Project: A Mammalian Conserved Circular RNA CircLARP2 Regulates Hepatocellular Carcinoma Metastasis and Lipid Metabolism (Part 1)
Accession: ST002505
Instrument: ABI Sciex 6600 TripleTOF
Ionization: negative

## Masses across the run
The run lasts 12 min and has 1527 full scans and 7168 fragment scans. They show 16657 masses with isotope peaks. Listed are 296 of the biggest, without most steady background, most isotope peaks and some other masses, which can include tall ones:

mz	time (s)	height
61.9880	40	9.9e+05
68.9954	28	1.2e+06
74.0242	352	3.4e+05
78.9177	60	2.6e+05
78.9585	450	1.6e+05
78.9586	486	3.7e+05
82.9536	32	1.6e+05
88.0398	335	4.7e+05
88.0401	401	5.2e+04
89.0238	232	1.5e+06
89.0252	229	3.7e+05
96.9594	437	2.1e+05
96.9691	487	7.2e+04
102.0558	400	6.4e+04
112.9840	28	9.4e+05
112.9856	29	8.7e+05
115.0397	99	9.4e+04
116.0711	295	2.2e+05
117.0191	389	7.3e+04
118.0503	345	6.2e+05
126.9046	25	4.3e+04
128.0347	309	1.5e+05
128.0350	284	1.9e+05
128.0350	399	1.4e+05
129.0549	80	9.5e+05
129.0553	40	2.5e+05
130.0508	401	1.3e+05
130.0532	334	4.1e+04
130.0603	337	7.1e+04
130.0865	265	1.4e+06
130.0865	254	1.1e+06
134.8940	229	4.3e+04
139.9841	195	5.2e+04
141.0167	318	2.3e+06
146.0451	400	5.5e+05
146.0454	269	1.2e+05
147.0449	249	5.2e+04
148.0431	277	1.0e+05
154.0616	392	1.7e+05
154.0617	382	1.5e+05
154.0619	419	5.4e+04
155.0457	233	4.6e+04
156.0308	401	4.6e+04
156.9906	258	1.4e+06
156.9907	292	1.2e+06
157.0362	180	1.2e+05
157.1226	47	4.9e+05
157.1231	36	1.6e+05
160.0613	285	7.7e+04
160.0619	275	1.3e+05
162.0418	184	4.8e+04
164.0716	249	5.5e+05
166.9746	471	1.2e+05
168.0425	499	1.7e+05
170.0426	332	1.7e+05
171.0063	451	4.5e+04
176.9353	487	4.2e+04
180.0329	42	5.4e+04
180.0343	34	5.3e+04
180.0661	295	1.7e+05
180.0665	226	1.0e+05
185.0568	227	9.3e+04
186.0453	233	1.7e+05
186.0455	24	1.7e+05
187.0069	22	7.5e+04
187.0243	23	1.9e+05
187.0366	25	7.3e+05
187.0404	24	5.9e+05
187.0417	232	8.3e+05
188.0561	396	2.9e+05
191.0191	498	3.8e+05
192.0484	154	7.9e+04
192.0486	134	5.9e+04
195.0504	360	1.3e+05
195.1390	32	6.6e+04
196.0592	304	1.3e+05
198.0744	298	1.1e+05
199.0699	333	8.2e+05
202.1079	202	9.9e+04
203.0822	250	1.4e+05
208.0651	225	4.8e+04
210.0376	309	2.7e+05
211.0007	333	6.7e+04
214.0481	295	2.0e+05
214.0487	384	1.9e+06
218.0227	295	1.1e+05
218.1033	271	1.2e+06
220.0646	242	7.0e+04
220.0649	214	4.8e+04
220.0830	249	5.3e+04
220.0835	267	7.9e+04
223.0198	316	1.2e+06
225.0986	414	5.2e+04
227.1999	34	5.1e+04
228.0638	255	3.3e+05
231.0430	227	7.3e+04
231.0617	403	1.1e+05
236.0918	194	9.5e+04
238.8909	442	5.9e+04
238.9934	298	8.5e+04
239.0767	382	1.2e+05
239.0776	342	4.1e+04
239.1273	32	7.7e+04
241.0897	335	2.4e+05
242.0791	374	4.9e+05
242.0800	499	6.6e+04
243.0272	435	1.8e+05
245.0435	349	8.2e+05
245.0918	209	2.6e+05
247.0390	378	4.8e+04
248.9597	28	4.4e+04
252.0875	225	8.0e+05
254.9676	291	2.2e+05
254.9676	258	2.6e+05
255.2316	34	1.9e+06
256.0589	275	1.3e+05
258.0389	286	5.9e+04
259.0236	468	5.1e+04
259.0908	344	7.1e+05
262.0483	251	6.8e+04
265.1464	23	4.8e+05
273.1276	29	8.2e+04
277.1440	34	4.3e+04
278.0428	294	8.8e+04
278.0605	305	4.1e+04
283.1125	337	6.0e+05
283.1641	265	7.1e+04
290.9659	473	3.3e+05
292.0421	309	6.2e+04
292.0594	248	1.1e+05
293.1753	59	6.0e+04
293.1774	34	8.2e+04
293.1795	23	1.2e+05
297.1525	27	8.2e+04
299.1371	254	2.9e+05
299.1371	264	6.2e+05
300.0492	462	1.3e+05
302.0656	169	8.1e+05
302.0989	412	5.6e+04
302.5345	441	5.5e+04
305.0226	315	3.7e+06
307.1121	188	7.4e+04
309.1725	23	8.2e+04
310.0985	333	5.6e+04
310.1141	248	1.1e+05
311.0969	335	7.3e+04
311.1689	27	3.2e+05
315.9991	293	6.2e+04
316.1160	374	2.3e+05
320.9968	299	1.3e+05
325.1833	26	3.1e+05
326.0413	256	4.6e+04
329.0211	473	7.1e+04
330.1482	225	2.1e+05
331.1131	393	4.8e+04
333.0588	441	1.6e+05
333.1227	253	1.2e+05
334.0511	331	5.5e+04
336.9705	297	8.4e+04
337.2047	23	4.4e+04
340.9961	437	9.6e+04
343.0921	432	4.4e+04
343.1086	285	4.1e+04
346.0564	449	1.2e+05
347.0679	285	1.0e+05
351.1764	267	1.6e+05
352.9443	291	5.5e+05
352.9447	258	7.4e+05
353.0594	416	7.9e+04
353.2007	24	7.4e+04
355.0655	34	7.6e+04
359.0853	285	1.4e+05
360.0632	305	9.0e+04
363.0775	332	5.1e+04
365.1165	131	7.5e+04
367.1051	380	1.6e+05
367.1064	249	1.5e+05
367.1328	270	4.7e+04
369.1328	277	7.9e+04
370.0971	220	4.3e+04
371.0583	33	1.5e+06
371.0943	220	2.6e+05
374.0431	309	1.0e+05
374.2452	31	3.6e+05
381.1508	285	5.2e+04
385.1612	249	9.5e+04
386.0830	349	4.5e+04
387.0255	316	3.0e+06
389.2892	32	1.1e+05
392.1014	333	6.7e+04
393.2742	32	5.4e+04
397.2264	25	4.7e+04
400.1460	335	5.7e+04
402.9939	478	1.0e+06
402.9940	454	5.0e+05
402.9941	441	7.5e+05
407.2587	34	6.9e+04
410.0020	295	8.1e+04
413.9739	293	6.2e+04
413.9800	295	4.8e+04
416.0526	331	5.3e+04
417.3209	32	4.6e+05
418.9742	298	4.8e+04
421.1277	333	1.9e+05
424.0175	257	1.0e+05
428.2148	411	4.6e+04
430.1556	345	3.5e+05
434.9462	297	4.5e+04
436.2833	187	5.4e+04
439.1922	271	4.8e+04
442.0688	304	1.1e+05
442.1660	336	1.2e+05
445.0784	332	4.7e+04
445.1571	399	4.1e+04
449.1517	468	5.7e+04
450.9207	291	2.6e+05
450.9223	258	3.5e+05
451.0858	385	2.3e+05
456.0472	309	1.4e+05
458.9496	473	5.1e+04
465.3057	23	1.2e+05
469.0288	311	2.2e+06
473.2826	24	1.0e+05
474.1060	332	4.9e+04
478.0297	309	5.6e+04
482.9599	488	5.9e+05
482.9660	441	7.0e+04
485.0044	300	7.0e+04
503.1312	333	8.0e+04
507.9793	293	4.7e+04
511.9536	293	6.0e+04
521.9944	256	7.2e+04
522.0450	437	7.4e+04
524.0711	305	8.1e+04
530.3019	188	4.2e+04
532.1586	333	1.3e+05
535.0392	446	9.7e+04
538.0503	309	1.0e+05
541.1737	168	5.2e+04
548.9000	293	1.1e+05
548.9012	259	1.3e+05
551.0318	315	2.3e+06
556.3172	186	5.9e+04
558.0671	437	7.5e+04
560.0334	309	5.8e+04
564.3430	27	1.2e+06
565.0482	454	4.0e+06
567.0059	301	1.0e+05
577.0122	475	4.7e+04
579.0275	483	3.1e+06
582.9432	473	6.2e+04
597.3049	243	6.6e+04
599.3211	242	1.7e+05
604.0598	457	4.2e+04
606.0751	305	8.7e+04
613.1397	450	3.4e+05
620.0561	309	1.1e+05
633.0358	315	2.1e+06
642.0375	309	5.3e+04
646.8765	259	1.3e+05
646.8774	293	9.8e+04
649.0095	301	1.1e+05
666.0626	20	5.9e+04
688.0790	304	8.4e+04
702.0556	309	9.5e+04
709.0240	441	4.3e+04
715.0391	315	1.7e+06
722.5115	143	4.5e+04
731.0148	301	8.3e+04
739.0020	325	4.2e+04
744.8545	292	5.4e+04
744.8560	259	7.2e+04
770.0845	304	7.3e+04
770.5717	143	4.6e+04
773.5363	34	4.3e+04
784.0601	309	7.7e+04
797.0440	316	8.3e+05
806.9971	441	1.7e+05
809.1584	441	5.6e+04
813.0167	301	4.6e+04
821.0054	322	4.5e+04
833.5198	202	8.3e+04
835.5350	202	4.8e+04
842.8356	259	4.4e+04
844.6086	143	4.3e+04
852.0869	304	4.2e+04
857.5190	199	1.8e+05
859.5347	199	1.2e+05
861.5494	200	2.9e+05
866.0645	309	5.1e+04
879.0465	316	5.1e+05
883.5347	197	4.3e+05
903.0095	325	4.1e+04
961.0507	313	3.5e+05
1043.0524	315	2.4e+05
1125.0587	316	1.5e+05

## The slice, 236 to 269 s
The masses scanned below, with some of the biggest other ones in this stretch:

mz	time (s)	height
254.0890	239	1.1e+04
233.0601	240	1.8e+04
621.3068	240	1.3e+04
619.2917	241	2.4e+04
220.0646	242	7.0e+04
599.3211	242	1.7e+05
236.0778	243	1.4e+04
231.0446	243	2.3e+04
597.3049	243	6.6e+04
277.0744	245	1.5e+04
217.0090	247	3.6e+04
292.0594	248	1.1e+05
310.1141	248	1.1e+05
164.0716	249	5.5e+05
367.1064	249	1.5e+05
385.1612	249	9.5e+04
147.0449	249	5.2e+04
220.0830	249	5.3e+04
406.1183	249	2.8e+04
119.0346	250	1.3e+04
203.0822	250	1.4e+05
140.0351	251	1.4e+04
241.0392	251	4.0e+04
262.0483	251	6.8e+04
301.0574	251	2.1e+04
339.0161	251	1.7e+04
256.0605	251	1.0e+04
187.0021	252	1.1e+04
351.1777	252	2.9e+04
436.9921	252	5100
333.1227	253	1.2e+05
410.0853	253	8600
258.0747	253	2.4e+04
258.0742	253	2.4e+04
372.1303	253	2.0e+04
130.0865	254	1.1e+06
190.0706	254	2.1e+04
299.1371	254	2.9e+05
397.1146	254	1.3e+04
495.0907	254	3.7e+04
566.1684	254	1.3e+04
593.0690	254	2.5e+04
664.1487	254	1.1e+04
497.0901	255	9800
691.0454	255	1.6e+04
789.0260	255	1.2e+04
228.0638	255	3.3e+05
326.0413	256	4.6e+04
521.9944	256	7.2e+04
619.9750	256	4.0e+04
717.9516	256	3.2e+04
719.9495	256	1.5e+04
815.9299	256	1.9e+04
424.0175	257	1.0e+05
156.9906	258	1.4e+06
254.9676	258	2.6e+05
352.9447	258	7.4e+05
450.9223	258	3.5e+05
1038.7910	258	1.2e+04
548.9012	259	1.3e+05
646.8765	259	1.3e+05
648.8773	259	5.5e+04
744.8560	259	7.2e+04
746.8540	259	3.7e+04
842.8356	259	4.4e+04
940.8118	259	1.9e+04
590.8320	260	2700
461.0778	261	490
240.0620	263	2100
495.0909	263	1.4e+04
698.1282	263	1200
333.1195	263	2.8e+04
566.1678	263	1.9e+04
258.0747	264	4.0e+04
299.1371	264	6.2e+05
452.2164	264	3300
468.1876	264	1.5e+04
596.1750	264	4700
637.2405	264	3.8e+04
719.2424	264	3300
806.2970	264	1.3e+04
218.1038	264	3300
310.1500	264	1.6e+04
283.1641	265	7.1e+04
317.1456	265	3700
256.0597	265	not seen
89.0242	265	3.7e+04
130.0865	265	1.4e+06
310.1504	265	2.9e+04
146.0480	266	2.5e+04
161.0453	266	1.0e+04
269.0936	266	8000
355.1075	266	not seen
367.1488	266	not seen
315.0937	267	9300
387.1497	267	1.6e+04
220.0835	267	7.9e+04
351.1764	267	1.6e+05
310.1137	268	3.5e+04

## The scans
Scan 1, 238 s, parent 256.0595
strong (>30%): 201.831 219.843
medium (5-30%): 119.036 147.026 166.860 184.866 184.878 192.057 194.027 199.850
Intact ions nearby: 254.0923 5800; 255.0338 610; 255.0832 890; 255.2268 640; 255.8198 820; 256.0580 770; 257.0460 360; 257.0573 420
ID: Best ion formula, uncertain: C8H15ClNO6-. A better scan would help confirm this. Some main peaks are unassigned, so the spectrum may be mixed. The spectrum may be mixed.

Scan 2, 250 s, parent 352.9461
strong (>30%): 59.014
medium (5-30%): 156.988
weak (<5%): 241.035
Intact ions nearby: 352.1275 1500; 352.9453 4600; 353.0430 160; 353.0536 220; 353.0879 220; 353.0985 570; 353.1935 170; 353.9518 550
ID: Reads as salt cluster ion (C6H12O10PK2-). A better scan would help confirm this. Estimated probability 0.93.

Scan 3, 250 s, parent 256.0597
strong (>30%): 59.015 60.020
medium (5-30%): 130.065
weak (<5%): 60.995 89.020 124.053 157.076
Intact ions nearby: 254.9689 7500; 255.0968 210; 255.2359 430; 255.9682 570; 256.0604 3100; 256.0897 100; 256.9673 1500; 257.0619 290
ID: Best ion formula, uncertain: C8H15ClNO6-. A better scan would help confirm this. Estimated probability 0.71.
Fragment ions:
- 59.015 C2H3O2-

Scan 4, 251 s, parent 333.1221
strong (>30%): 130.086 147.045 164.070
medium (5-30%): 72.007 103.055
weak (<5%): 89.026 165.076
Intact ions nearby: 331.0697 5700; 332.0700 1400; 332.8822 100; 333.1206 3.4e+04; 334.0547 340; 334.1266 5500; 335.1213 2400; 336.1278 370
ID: Ranked ion formulas (unconfirmed): C15H17N4O5-, score 0.10.

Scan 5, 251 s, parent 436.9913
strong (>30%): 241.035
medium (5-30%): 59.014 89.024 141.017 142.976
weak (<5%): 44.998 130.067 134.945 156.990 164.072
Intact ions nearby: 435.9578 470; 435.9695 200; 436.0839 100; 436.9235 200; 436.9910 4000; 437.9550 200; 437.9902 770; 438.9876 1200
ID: Fragments with one fitting formula: 89.024 C3H5O3-, 59.014 C2H3O2-.

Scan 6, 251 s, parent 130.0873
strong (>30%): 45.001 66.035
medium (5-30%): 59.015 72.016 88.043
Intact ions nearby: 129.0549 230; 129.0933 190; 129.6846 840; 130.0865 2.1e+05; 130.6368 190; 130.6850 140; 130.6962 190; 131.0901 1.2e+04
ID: Fragments with one fitting formula: 59.015 C2H3O2-.

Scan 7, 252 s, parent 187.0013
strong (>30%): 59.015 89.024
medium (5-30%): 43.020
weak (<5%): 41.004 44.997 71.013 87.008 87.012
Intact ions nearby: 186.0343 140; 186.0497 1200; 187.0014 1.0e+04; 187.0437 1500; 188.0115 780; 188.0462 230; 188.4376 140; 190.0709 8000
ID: Best ion formula, uncertain: C8H4NaO4-. This ion alone may not settle the call. Some main peaks are unassigned, so the spectrum may be mixed.

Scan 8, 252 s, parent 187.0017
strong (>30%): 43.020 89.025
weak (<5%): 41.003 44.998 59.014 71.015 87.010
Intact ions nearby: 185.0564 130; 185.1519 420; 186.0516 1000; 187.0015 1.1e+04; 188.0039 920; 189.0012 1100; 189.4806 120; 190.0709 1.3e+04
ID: Composition C8H4NaO4-; not identified further. This ion alone may not settle the call. Some main peaks are unassigned, so the spectrum may be mixed.

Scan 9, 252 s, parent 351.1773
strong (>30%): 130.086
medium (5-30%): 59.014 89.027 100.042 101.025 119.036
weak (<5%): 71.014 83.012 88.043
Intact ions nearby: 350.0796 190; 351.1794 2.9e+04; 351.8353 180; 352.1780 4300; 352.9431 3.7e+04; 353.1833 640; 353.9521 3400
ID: Best ion formula, uncertain: C14H27N2O8-. Estimated probability 0.52.
Fragment ions:
- 59.014 C2H3O2-
- 100.042 C4H6NO2-
- 101.025 C4H5O3-
- 119.036 C4H7O4-
- 130.086 C6H12NO2-

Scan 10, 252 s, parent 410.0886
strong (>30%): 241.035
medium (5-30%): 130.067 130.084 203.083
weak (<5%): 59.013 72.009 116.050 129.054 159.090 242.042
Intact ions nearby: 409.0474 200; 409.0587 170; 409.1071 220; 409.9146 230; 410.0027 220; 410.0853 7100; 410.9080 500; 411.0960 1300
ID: Fragments with one fitting formula: 130.067 C9H8N-.

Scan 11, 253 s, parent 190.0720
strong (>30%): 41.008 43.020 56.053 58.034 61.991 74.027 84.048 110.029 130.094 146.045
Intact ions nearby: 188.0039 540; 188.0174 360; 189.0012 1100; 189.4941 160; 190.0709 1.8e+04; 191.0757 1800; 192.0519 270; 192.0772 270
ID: Best ion formula, uncertain: C7H12NO5-. A better scan would help confirm this. Some main peaks are unassigned, so the spectrum may be mixed.

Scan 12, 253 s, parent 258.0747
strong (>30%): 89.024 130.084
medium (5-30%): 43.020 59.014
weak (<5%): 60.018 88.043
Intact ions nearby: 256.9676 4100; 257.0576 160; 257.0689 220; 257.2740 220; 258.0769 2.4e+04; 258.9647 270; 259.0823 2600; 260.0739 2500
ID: Fragments with one fitting formula: 89.024 C3H5O3-, 59.014 C2H3O2-, 43.020 C2H3O-.

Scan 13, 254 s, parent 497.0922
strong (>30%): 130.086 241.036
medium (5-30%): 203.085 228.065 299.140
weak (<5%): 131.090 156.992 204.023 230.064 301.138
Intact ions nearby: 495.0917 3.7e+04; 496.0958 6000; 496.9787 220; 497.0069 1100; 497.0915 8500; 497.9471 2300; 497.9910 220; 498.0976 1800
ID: Ranked ion formulas (unconfirmed): C15H22N4O13P-, score 0.21.

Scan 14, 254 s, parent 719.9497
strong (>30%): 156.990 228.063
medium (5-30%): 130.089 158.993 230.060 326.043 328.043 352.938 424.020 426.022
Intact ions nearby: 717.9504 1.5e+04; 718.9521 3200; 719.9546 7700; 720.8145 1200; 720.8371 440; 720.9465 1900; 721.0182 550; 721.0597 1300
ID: Ranked ion formulas (unconfirmed): C19H16NO25P2-, score 0.10.

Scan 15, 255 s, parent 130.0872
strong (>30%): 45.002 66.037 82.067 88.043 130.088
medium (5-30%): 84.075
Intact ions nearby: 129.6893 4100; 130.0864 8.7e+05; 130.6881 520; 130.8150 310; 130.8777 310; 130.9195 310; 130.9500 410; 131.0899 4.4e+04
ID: Composition C6H12NO2-; not identified further. Some main peaks are unassigned, so the spectrum may be mixed.

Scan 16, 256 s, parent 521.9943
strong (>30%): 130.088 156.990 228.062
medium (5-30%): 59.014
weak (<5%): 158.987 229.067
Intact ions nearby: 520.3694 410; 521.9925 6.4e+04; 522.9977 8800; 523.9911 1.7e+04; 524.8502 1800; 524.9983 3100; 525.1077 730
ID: Fragments with one fitting formula: 59.014 C2H3O2-. Ranked ion formulas (unconfirmed): C16H13NO17P-, score 0.14.

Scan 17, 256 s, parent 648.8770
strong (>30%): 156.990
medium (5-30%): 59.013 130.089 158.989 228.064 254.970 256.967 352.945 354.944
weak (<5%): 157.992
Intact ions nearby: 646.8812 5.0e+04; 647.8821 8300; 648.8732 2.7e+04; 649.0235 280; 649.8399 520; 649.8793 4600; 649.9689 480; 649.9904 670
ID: Reads as salt cluster ion (C11H13O18Na6K2-). Estimated probability 0.74.

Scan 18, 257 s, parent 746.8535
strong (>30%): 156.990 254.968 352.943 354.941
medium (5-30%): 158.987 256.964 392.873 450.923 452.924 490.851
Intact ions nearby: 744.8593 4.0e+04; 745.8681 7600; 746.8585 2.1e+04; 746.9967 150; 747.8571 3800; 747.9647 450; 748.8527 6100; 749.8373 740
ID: Reads as salt cluster ion (C11H16O22PNa6K2-). Estimated probability 0.61.

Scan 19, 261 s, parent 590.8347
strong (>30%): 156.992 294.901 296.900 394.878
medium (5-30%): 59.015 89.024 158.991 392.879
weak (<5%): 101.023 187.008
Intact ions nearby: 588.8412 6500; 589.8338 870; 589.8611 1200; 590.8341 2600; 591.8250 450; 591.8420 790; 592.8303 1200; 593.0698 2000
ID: Reads as salt cluster ion (C5H9O19S2Na5K-). Estimated probability 0.82.

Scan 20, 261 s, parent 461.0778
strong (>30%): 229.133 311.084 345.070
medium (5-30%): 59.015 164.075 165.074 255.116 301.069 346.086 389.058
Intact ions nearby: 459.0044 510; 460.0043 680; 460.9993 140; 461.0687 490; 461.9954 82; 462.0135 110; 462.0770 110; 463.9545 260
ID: Fragments with one fitting formula: 59.015 C2H3O2-. Ranked ion formulas (unconfirmed): C19H17N4O8S-, score 0.11.

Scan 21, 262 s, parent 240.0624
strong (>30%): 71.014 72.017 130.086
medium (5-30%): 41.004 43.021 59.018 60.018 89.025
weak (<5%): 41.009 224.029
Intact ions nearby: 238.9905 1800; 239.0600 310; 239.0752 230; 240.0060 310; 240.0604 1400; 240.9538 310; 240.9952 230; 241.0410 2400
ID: Fragments with one fitting formula: 71.014 C3H3O2-, 41.004 C2HO-.

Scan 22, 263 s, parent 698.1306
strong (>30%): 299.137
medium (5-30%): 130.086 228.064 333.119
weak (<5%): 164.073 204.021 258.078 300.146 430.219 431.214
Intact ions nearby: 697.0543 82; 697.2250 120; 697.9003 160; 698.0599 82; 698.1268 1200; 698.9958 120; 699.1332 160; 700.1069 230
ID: Unknown.

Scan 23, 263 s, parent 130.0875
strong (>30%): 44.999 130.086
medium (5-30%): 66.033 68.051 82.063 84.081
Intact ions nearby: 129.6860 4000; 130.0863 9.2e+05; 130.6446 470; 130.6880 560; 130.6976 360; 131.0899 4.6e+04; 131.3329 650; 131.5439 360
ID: Composition C6H12NO2-; not identified further. Estimated probability 1.00.
Fragment ions:
- 44.999 CHO2-
- 68.051 C4H6N-
- 84.081 C5H10N-
- 130.086 C6H12NO2- (precursor)

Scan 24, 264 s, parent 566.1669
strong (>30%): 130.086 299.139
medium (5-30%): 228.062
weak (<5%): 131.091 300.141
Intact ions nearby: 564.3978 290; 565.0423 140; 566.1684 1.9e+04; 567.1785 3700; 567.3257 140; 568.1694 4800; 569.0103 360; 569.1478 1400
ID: Ranked ion formulas (unconfirmed): C33H28NO6S-, score 0.11.

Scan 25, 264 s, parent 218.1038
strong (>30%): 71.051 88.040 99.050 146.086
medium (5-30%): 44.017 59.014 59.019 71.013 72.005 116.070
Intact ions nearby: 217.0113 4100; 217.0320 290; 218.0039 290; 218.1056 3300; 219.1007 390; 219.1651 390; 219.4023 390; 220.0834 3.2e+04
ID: C9H17NO5, seen as [M-H]-. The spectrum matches pantothenic acid, CC(C)(CO)C(O)C(=O)NCCC(=O)O (MSI level 2).
Fragment ions:
- 59.014 C2H3O2- acetate or sugar cross-ring ion
- 71.013 C3H3O2-
- 71.051 C4H7O- (*C(C)(C)CO)
- 88.040 C3H6NO2-

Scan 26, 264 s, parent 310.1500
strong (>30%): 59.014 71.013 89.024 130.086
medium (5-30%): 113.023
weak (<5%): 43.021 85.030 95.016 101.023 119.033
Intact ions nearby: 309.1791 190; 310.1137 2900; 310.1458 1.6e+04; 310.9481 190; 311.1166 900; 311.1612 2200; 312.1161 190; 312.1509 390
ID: Best ion formula, uncertain: C12H24NO8-. Estimated probability 0.83.
Fragment ions:
- 59.014 C2H3O2-
- 71.013 C3H3O2-
- 89.024 C3H5O3-
- 101.023 C4H5O3-
- 113.023 C5H5O3-
- 130.086 C6H12NO2-

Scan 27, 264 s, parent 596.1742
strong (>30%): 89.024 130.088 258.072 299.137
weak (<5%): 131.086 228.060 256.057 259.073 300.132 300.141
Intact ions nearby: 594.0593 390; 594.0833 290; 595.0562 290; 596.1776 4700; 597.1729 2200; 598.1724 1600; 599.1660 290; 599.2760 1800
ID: Fragments with one fitting formula: 89.024 C3H5O3-. Ranked ion formulas (unconfirmed): C25H30N3O14-, score 0.29.

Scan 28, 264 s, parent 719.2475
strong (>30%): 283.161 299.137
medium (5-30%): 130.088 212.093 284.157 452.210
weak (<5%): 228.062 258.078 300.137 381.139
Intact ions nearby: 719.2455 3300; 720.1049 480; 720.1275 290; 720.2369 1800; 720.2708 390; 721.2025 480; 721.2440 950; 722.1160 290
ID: Ranked ion formulas (unconfirmed): C25H43N4O20-, score 0.10.

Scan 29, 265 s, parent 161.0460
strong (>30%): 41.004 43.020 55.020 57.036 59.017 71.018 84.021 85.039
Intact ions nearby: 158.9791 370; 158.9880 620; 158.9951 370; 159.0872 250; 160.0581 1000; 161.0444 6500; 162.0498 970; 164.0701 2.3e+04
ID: Best ion formula, uncertain: C6H9O5-. A better scan would help confirm this. Some main peaks are unassigned, so the spectrum may be mixed.

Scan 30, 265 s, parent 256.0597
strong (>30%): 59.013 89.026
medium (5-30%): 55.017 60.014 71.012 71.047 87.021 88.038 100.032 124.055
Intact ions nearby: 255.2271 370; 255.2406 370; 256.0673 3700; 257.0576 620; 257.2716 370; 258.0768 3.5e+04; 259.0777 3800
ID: Best ion formula, uncertain: C8H15ClNO6-. A better scan would help confirm this. Estimated probability 0.71.
Fragment ions:
- 59.013 C2H3O2-

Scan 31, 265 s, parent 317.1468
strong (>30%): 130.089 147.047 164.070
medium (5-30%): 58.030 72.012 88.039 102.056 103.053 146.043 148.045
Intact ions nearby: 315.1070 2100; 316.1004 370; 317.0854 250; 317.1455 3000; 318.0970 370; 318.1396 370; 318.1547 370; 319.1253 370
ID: Fragments with one fitting formula: 102.056 C4H8NO2-, 58.030 C2H4NO-.

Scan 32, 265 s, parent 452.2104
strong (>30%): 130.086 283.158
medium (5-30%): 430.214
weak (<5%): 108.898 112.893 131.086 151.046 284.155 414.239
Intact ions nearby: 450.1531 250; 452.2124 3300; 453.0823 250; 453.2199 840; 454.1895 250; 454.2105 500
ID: Ranked ion formulas (unconfirmed): C26H30NO6-, score 0.27.

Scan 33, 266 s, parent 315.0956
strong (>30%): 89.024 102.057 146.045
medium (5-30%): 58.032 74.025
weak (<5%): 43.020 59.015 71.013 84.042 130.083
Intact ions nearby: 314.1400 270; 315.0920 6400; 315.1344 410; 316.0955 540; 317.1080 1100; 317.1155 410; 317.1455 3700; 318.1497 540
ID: Composition C10H19O11-; not identified further. This ion alone may not settle the call. Some main peaks are unassigned, so the spectrum may be mixed.

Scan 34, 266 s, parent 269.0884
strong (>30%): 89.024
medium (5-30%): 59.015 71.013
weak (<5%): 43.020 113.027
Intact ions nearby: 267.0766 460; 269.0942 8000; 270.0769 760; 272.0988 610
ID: Composition C9H17O9-; not identified further. Estimated probability 0.99.
Fragment ions:
- 59.015 C2H3O2-
- 71.013 C3H3O2-
- 89.024 C3H5O3-

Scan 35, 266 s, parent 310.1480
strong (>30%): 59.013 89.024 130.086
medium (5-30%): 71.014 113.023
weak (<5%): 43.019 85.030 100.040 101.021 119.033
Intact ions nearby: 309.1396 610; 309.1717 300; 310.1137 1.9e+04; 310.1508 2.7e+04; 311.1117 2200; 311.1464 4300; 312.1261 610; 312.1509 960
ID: Best ion formula, uncertain: C12H24NO8-. Estimated probability 0.83.
Fragment ions:
- 59.013 C2H3O2-
- 71.014 C3H3O2-
- 89.024 C3H5O3-
- 113.023 C5H5O3-
- 130.086 C6H12NO2-

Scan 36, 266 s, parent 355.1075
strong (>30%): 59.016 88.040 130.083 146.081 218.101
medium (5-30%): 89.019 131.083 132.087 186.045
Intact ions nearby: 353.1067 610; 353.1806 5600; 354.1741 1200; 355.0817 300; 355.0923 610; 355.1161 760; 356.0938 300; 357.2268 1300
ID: Fragments with one fitting formula: 146.081 C6H12NO3-, 88.040 C3H6NO2-. Ranked ion formulas (unconfirmed): C14H19N4O5S-, score 0.12.

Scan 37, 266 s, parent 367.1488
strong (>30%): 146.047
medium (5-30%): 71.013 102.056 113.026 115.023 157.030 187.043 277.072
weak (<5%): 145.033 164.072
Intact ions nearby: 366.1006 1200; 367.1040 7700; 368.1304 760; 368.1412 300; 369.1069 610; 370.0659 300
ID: Fragments with one fitting formula: 102.056 C4H8NO2-, 71.013 C3H3O2-.

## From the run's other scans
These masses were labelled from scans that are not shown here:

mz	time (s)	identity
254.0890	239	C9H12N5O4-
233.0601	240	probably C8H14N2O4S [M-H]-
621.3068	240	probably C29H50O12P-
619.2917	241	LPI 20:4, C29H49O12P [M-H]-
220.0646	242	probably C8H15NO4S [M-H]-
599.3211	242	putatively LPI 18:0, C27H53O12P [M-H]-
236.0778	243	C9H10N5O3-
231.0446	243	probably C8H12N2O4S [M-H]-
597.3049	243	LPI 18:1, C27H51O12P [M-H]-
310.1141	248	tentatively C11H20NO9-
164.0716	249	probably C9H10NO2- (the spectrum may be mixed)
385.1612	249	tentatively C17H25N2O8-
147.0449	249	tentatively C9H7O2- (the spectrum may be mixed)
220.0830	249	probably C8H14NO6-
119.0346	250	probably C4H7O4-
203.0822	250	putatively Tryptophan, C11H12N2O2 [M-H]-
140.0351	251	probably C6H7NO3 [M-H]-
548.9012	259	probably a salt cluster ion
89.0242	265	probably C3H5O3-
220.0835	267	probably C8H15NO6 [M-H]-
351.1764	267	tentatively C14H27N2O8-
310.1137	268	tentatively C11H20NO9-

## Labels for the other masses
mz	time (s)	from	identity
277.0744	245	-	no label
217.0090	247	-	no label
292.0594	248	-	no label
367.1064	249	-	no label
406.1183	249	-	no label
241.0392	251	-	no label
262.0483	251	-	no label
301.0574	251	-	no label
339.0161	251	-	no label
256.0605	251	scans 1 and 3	tentatively C8H15ClNO6- (the spectrum may be mixed)
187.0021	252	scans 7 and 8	tentatively C8H4NaO4- (the spectrum may be mixed)
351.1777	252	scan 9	tentatively C14H27N2O8-
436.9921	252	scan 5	no label
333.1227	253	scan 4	no label
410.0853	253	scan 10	no label
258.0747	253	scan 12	no label
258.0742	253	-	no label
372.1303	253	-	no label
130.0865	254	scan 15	probably C6H12NO2- (the spectrum may be mixed)
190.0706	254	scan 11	tentatively C7H12NO5- (the spectrum may be mixed)
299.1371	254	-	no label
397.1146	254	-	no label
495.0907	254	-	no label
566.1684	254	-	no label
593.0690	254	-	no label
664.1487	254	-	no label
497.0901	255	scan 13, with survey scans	probably an isotope peak of 495.0907
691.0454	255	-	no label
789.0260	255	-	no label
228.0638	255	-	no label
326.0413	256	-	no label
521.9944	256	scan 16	no label
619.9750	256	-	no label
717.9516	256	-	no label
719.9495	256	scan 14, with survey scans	probably an isotope peak of 717.9516
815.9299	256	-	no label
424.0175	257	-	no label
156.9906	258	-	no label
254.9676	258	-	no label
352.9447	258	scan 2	probably a salt cluster ion
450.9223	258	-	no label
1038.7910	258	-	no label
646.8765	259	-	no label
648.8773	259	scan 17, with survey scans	probably an isotope peak of 646.8765
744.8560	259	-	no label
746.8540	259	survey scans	probably an isotope peak of 744.8560
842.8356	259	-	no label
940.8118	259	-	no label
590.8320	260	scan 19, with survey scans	probably an isotope peak of 588.8366
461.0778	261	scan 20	no label
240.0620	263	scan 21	no label
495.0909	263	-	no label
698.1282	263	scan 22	no label
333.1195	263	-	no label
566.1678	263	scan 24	no label
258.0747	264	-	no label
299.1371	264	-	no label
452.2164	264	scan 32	no label
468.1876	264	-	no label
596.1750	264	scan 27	no label
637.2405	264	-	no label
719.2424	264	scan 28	no label
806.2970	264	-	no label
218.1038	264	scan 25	putatively pantothenic acid, C9H17NO5 [M-H]-
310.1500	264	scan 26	tentatively C12H24NO8-
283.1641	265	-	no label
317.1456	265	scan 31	no label
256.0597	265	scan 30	tentatively C8H15ClNO6- (not in the survey scan, so doubtful)
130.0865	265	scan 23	C6H12NO2-
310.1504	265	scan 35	tentatively C12H24NO8-
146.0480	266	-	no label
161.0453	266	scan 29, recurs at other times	tentatively C6H9O5- (the spectrum may be mixed) (perhaps background, or a peak's tail)
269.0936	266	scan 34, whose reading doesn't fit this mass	no label
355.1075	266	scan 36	no label
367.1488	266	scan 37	no label
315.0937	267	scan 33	probably C10H19O11- (the spectrum may be mixed)
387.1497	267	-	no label